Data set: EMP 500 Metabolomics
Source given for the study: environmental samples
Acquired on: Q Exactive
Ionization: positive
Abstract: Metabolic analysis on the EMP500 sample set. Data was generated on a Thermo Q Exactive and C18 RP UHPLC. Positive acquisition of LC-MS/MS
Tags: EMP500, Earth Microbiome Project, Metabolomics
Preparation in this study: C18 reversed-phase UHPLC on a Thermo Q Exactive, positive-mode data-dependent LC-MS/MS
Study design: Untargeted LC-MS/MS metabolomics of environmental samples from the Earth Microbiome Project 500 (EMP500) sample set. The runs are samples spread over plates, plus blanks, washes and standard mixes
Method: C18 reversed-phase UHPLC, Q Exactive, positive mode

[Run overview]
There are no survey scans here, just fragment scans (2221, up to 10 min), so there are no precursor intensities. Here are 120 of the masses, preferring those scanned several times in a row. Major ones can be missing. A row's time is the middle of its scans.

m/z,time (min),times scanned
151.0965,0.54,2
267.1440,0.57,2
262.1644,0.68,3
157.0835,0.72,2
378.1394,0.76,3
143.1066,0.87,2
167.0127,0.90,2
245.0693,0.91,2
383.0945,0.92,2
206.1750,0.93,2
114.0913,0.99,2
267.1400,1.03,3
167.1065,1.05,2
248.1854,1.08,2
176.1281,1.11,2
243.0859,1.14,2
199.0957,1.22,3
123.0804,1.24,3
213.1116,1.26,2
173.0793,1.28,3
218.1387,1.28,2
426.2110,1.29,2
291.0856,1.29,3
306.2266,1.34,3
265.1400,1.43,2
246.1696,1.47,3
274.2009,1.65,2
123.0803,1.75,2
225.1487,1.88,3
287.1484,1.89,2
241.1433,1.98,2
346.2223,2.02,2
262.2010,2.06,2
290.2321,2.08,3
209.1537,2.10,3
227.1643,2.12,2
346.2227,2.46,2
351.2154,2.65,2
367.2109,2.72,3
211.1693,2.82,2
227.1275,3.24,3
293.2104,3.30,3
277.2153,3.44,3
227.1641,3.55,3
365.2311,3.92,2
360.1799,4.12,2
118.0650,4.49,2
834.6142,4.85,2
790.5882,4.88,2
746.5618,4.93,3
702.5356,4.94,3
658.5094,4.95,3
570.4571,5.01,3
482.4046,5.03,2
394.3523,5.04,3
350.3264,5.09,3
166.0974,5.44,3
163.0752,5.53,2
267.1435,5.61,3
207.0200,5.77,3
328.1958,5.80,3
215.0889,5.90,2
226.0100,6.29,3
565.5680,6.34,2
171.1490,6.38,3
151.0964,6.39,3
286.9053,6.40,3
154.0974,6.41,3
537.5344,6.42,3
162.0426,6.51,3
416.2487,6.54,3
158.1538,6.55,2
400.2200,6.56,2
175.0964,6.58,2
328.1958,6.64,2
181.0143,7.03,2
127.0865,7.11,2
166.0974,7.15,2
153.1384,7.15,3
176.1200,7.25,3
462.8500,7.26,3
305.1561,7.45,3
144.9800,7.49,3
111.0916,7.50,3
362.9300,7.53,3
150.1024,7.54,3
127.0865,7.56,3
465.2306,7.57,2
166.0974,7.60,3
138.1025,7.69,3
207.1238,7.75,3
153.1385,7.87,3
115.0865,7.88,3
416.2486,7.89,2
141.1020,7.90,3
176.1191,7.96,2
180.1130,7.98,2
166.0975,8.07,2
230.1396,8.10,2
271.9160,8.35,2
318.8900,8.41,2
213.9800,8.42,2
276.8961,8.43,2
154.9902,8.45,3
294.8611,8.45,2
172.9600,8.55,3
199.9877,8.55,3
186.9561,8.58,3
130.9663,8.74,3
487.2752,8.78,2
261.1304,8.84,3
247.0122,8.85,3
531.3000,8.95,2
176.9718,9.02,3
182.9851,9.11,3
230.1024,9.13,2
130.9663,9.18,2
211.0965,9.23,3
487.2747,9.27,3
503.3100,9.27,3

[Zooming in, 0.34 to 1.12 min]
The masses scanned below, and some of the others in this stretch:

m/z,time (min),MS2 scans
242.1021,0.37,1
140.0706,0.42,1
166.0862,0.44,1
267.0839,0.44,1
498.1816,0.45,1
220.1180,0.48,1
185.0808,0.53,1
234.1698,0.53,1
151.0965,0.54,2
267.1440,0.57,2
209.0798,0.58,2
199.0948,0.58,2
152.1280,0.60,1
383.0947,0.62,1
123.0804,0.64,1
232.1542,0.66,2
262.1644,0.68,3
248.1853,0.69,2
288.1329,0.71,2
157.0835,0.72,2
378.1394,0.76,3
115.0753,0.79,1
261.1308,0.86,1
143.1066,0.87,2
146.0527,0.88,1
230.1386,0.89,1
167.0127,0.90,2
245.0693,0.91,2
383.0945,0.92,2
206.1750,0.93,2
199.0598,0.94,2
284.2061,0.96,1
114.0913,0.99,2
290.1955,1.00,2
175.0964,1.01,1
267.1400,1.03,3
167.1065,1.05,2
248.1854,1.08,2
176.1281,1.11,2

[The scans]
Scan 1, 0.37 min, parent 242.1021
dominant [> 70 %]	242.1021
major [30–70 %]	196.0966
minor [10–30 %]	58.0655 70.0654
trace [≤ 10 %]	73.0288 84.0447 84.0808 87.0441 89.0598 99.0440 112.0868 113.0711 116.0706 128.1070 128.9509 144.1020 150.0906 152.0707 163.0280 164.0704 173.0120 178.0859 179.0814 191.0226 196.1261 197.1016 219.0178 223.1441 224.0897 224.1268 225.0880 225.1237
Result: Ion C11H16NO5+, likely [M+H]+ of C11H15NO5; structure open. Likely class: Carboxylic acids and derivatives.
Assigned peaks: m/z 58.0655 C3H8N+ | m/z 70.0654 C4H8N+ | m/z 73.0288 C3H5O2+ | m/z 84.0447 C4H6NO+ | m/z 84.0808 C5H10N+ | m/z 87.0441 C4H7O2+ | m/z 99.0440 C5H7O2+ | m/z 116.0706 C5H10NO2+ | m/z 128.1070 C7H14NO+ | m/z 152.0707 C8H10NO2+ | m/z 164.0704 C9H10NO2+ | m/z 196.0966 C10H14NO3+ | m/z 242.1021 C11H16NO5+ (precursor)

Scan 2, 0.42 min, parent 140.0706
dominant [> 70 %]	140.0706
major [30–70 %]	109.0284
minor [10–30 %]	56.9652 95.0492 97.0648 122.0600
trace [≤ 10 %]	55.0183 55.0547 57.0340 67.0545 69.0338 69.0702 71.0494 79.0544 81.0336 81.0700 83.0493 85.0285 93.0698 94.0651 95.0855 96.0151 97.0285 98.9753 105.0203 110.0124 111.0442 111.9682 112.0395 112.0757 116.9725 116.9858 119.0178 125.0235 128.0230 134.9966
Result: Composition C7H10NO2+; not identified further.
Candidates for C7H9NO2 [M+H]+, with the chance of each: Rolziracetam, O=C1CCC2CCC(=O)N12 0.08 | 2-(methylamino)benzene-1,4-diol, CNc1cc(O)ccc1O 0.04 | not listed 0.88
Assigned peaks: m/z 55.0183 C3H3O+ | m/z 55.0547 C4H7+ | m/z 57.0340 C3H5O+ | m/z 67.0545 C5H7+ | m/z 69.0338 C4H5O+ | m/z 69.0702 C5H9+ | m/z 71.0494 C4H7O+ | m/z 79.0544 C6H7+ | m/z 81.0336 C5H5O+ | m/z 81.0700 C6H9+ | m/z 83.0493 C5H7O+ | m/z 85.0285 C4H5O2+ | m/z 94.0651 C6H8N+ | m/z 95.0492 C6H7O+ | m/z 97.0285 C5H5O2+ | m/z 97.0648 C6H9O+ | m/z 109.0284 C6H5O2+ | m/z 111.0442 C6H7O2+ | m/z 112.0395 C5H6NO2+ | m/z 112.0757 C6H10NO+ | m/z 122.0600 C7H8NO+ | m/z 140.0706 C7H10NO2+ (precursor)

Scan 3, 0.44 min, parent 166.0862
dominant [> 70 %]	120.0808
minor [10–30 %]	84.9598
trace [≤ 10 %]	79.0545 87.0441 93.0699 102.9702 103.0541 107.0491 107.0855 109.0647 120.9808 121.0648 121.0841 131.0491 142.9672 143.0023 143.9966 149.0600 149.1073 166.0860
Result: Composition C9H12NO2+; not identified further.
Assigned peaks: m/z 120.0808 C8H10N+ | m/z 166.0860 C9H12NO2+ (precursor)

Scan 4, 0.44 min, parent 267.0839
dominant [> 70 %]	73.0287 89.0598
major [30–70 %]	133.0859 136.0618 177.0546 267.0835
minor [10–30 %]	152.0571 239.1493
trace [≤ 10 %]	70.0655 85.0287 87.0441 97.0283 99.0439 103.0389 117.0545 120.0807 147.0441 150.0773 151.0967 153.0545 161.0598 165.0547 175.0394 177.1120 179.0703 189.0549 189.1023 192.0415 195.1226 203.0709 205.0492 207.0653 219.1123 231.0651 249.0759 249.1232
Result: Composition C11H16NaO6+; not identified further. Another ion of the same compound would help confirm this.
Assigned peaks: m/z 73.0287 C3H5O2+ | m/z 89.0598 C4H9O2+ | m/z 97.0283 C5H5O2+ | m/z 99.0439 C5H7O2+ | m/z 103.0389 C4H7O3+ | m/z 133.0859 C6H13O3+ | m/z 147.0441 C9H7O2+ | m/z 153.0545 C8H9O3+ | m/z 177.0546 C10H9O3+ | m/z 207.0653 C11H11O4+ | m/z 267.0835 C11H16NaO6+ (precursor)

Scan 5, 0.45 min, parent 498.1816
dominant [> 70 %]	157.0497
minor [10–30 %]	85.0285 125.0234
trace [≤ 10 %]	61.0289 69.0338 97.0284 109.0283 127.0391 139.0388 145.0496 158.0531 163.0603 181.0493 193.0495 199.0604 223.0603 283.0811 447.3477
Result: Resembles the [M+NH4]+ spectrum of Orcinol gentiobioside (Cc1cc(O)cc(OC2OC(COC3OC(CO)C(O)C(O)C3O)C(O)C(O)C2O)c1, m/z 466.1919); the precursor differs by +O2. (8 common, 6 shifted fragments) That gives C19H28O14 ([M+NH4]+). Reads as two more oxygens. The link is tentative.
Assigned peaks: m/z 61.0289 C2H5O2+ | m/z 69.0338 C4H5O+ | m/z 85.0285 C4H5O2+ | m/z 97.0284 C5H5O2+ | m/z 109.0283 C6H5O2+ | m/z 127.0391 C6H7O3+ | m/z 139.0388 C7H7O3+ | m/z 145.0496 C6H9O4+ | m/z 157.0497 C7H9O4+ | m/z 163.0603 C6H11O5+ | m/z 181.0493 C9H9O4+ | m/z 199.0604 C9H11O5+ | m/z 223.0603 C11H11O5+

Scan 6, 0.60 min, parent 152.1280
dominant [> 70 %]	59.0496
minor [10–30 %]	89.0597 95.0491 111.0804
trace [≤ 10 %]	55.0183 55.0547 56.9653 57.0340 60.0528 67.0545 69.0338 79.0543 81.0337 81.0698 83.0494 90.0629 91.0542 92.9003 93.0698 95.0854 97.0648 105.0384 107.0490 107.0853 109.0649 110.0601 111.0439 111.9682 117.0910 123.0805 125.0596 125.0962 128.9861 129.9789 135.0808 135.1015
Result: Ion C6H18NO3+, likely [M+NH4]+ of C6H14O3; structure open. Likely class: Organooxygen compounds.
Assigned peaks: m/z 59.0496 C3H7O+ | m/z 89.0597 C4H9O2+ | m/z 117.0910 C6H13O2+

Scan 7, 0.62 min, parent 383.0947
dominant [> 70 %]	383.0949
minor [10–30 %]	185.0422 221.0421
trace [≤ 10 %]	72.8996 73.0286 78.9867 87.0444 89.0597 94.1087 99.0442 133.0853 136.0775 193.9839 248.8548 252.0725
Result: Ion C15H20NaO10+, likely [M+Na]+ of C15H20O10; structure open.
Candidates for C15H20O10 [M+Na]+, with the chance of each: Benzoic acid + 1O, 2MeO, O-Hex, COc1cc(C(=O)OC2OC(CO)C(O)C(O)C2O)cc(OC)c1O 0.04 | Glucosyringic acid, COc1cc(C(=O)O)cc(OC)c1OC1OC(CO)C(O)C(O)C1O 0.04 | COc1cc(C(=O)OC2OC(CO)C(O)C(O)C2O)cc(O)c1OC 0.03 | not listed 0.89
Assigned peaks: m/z 73.0286 C3H5O2+ | m/z 87.0444 C4H7O2+ | m/z 89.0597 C4H9O2+ | m/z 99.0442 C5H7O2+ | m/z 133.0853 C6H13O3+ | m/z 185.0422 C6H10NaO5+ | m/z 221.0421 C9H10NaO5+ | m/z 383.0949 C15H20NaO10+ (precursor)

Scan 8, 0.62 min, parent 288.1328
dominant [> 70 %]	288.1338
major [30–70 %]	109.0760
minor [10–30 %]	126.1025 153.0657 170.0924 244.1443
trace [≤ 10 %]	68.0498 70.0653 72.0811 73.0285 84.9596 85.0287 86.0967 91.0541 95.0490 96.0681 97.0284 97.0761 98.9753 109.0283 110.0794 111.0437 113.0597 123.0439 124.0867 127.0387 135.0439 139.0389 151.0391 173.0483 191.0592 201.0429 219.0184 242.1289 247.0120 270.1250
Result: Composition C15H18N3O3+; not identified further. Likely class: Carboxylic acids and derivatives.
Assigned peaks: m/z 91.0541 C7H7+ | m/z 109.0760 C6H9N2+ | m/z 113.0597 C6H9O2+ | m/z 123.0439 C7H7O2+ | m/z 124.0867 C6H10N3+ | m/z 126.1025 C6H12N3+ | m/z 127.0387 C6H7O3+ | m/z 135.0439 C8H7O2+ | m/z 139.0389 C7H7O3+ | m/z 153.0657 C7H9N2O2+ | m/z 170.0924 C7H12N3O2+ | m/z 242.1289 C14H16N3O+ | m/z 244.1443 C14H18N3O+ | m/z 270.1250 C15H16N3O2+ | m/z 288.1338 C15H18N3O3+ (precursor)

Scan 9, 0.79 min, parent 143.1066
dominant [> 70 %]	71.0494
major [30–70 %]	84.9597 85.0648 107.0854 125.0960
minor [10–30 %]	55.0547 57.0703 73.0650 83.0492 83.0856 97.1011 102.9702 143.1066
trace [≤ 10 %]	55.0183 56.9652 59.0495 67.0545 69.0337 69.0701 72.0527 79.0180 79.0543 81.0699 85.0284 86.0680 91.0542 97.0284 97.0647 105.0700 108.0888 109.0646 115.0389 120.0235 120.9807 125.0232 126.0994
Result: Composition C8H15O2+; not identified further.
Assigned peaks: m/z 55.0547 C4H7+ | m/z 57.0703 C4H9+ | m/z 67.0545 C5H7+ | m/z 69.0337 C4H5O+ | m/z 69.0701 C5H9+ | m/z 71.0494 C4H7O+ | m/z 73.0650 C4H9O+ | m/z 79.0543 C6H7+ | m/z 81.0699 C6H9+ | m/z 83.0492 C5H7O+ | m/z 83.0856 C6H11+ | m/z 85.0648 C5H9O+ | m/z 97.0647 C6H9O+ | m/z 97.1011 C7H13+ | m/z 107.0854 C8H11+ | m/z 125.0960 C8H13O+ | m/z 143.1066 C8H15O2+ (precursor)

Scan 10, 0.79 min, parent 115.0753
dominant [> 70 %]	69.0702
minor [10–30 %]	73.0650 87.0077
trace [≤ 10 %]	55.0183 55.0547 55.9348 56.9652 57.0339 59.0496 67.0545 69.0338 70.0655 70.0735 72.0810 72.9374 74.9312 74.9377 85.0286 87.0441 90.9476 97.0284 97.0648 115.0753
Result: Ion C6H11O2+, likely [M+H]+ of C6H10O2; structure open. Likely class: Lactones.
Assigned peaks: m/z 55.0547 C4H7+ | m/z 69.0338 C4H5O+ | m/z 69.0702 C5H9+ | m/z 73.0650 C4H9O+ | m/z 97.0648 C6H9O+ | m/z 115.0753 C6H11O2+ (precursor)

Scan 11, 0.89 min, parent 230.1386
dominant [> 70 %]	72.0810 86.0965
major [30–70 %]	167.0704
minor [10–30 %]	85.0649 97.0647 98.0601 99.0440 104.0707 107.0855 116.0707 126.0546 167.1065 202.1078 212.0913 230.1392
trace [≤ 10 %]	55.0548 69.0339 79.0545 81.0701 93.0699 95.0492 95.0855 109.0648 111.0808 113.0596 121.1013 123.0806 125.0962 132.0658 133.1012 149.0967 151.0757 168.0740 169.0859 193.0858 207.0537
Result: Composition C11H20NO4+; not identified further.
Candidates for C11H19NO4 [M+H]+, with the chance of each: 3-methyl-2-(5-oxohexanoylamino)butanoic acid, CC(=O)CCCC(=O)NC(C(=O)O)C(C)C 0.26 | 4-methyl-2-(4-oxopentanoylamino)pentanoic acid, CC(=O)CCC(=O)NC(CC(C)C)C(=O)O 0.04 | CCC(C)C(=O)C(=O)NC(C(=O)O)C(C)C (in silico) 0.04 | not listed 0.66
Assigned peaks: m/z 55.0548 C4H7+ | m/z 69.0339 C4H5O+ | m/z 72.0810 C4H10N+ | m/z 79.0545 C6H7+ | m/z 81.0701 C6H9+ | m/z 85.0649 C5H9O+ | m/z 86.0965 C5H12N+ | m/z 93.0699 C7H9+ | m/z 95.0855 C7H11+ | m/z 97.0647 C6H9O+ | m/z 98.0601 C5H8NO+ | m/z 99.0440 C5H7O2+ | m/z 104.0707 C4H10NO2+ | m/z 107.0855 C8H11+ | m/z 109.0648 C7H9O+ | m/z 111.0808 C7H11O+ | m/z 113.0596 C6H9O2+ | m/z 116.0707 C5H10NO2+ | m/z 121.1013 C9H13+ | m/z 123.0806 C8H11O+ | m/z 125.0962 C8H13O+ | m/z 126.0546 C6H8NO2+ | m/z 132.0658 C5H10NO3+ | m/z 133.1012 C10H13+ | m/z 151.0757 C9H11O2+ | m/z 167.0704 C9H11O3+ | m/z 167.1065 C10H15O2+ | m/z 169.0859 C9H13O3+ | m/z 202.1078 C9H16NO4+ | m/z 230.1392 C11H20NO4+ (precursor)

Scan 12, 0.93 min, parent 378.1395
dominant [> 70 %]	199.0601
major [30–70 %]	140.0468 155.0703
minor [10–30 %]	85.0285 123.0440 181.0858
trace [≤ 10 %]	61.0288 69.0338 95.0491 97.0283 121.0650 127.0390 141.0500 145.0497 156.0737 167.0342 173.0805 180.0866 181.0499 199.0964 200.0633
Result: [M+NH4]+ of C15H20O10: Glucosyringic acid, COc1cc(C(=O)O)cc(OC)c1OC1OC(CO)C(O)C(O)C1O, or an isomer much like it. Likely class: Tannins.
Candidates for C15H20O10 [M+NH4]+, with the chance of each: Glucosyringic acid, COc1cc(C(=O)O)cc(OC)c1OC1OC(CO)C(O)C(O)C1O 0.40 | Benzoic acid + 1O, 2MeO, O-Hex, COc1cc(C(=O)OC2OC(CO)C(O)C(O)C2O)cc(OC)c1O 0.12 | not listed 0.48
Assigned peaks: m/z 85.0285 C4H5O2+ | m/z 95.0491 C6H7O+ | m/z 123.0440 C7H7O2+ | m/z 140.0468 C7H8O3+• | m/z 145.0497 C6H9O4+ | m/z 155.0703 C8H11O3+ | m/z 180.0866 C6H14NO5+ | m/z 181.0499 C9H9O4+ | m/z 181.0858 C10H13O3+ | m/z 199.0601 C9H11O5+ | m/z 199.0964 C10H15O4+

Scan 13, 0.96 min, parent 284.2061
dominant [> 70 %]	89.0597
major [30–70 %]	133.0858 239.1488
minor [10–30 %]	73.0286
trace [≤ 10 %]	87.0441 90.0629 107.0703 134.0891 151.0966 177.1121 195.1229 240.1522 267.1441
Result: Ion C12H30NO6+, likely [M+NH4]+ of C12H26O6; structure open. Likely class: Organooxygen compounds.
Candidates for C12H26O6 [M+NH4]+, with the chance of each: 3,6,9,12,15-Pentaoxaheptadecan-1-ol, CCOCCOCCOCCOCCOCCO 0.54 | not listed 0.46
Assigned peaks: m/z 73.0286 C3H5O2+ | m/z 89.0597 C4H9O2+ | m/z 133.0858 C6H13O3+ | m/z 239.1488 C10H23O6+

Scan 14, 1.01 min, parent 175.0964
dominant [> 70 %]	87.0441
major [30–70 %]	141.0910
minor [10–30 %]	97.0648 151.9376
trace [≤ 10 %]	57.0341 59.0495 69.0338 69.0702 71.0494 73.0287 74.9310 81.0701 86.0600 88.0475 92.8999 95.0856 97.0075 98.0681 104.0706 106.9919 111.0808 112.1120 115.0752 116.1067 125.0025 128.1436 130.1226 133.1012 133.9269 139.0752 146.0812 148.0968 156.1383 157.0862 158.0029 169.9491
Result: Composition C8H15O4+; not identified further. Possibly formed in the source.
Assigned peaks: m/z 59.0495 C3H7O+ | m/z 69.0338 C4H5O+ | m/z 87.0441 C4H7O2+ | m/z 97.0648 C6H9O+ | m/z 139.0752 C8H11O2+

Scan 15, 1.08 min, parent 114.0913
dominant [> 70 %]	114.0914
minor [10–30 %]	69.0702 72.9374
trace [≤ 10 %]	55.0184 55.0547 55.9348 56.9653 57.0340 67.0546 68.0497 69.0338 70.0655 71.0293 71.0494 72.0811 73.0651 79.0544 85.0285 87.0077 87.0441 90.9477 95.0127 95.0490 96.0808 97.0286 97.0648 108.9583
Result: Composition C6H12NO+; not identified further.
Assigned peaks: m/z 55.0184 C3H3O+ | m/z 55.0547 C4H7+ | m/z 57.0340 C3H5O+ | m/z 67.0546 C5H7+ | m/z 68.0497 C4H6N+ | m/z 69.0338 C4H5O+ | m/z 69.0702 C5H9+ | m/z 71.0494 C4H7O+ | m/z 72.0811 C4H10N+ | m/z 73.0651 C4H9O+ | m/z 79.0544 C6H7+ | m/z 96.0808 C6H10N+ | m/z 97.0648 C6H9O+ | m/z 114.0914 C6H12NO+ (precursor)

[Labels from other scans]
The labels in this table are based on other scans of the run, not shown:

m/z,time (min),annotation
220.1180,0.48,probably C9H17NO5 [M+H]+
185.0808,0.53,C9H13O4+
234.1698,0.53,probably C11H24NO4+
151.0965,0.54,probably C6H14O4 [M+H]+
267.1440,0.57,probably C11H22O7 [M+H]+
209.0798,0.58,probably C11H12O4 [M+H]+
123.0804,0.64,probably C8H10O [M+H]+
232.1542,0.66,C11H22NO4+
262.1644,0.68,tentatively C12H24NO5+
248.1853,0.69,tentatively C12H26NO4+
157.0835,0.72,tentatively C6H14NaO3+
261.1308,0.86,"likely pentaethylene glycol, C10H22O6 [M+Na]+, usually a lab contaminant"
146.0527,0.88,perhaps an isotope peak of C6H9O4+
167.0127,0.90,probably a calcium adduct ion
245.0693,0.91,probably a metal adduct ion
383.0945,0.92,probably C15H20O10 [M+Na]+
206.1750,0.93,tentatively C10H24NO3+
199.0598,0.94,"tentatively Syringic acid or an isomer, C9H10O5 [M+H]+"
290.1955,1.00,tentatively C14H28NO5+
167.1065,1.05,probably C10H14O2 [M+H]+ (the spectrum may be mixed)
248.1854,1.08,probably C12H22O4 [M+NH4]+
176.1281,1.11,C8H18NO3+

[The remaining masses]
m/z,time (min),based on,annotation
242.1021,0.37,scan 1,probably C11H15NO5 [M+H]+
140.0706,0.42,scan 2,C7H10NO2+
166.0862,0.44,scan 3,C9H12NO2+
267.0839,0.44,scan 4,probably C11H16NaO6+
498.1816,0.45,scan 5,probably C19H28O14 [M+NH4]+
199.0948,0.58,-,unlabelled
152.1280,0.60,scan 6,probably C6H14O3 [M+NH4]+
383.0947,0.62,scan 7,probably C15H20O10 [M+Na]+
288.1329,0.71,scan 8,C15H18N3O3+
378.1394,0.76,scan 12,"Glucosyringic acid or an isomer, C15H20O10 [M+NH4]+"
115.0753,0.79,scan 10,probably C6H10O2 [M+H]+
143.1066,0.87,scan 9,C8H15O2+
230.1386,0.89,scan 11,C11H20NO4+
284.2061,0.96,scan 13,probably C12H26O6 [M+NH4]+
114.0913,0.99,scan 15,C6H12NO+
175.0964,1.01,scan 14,C8H15O4+
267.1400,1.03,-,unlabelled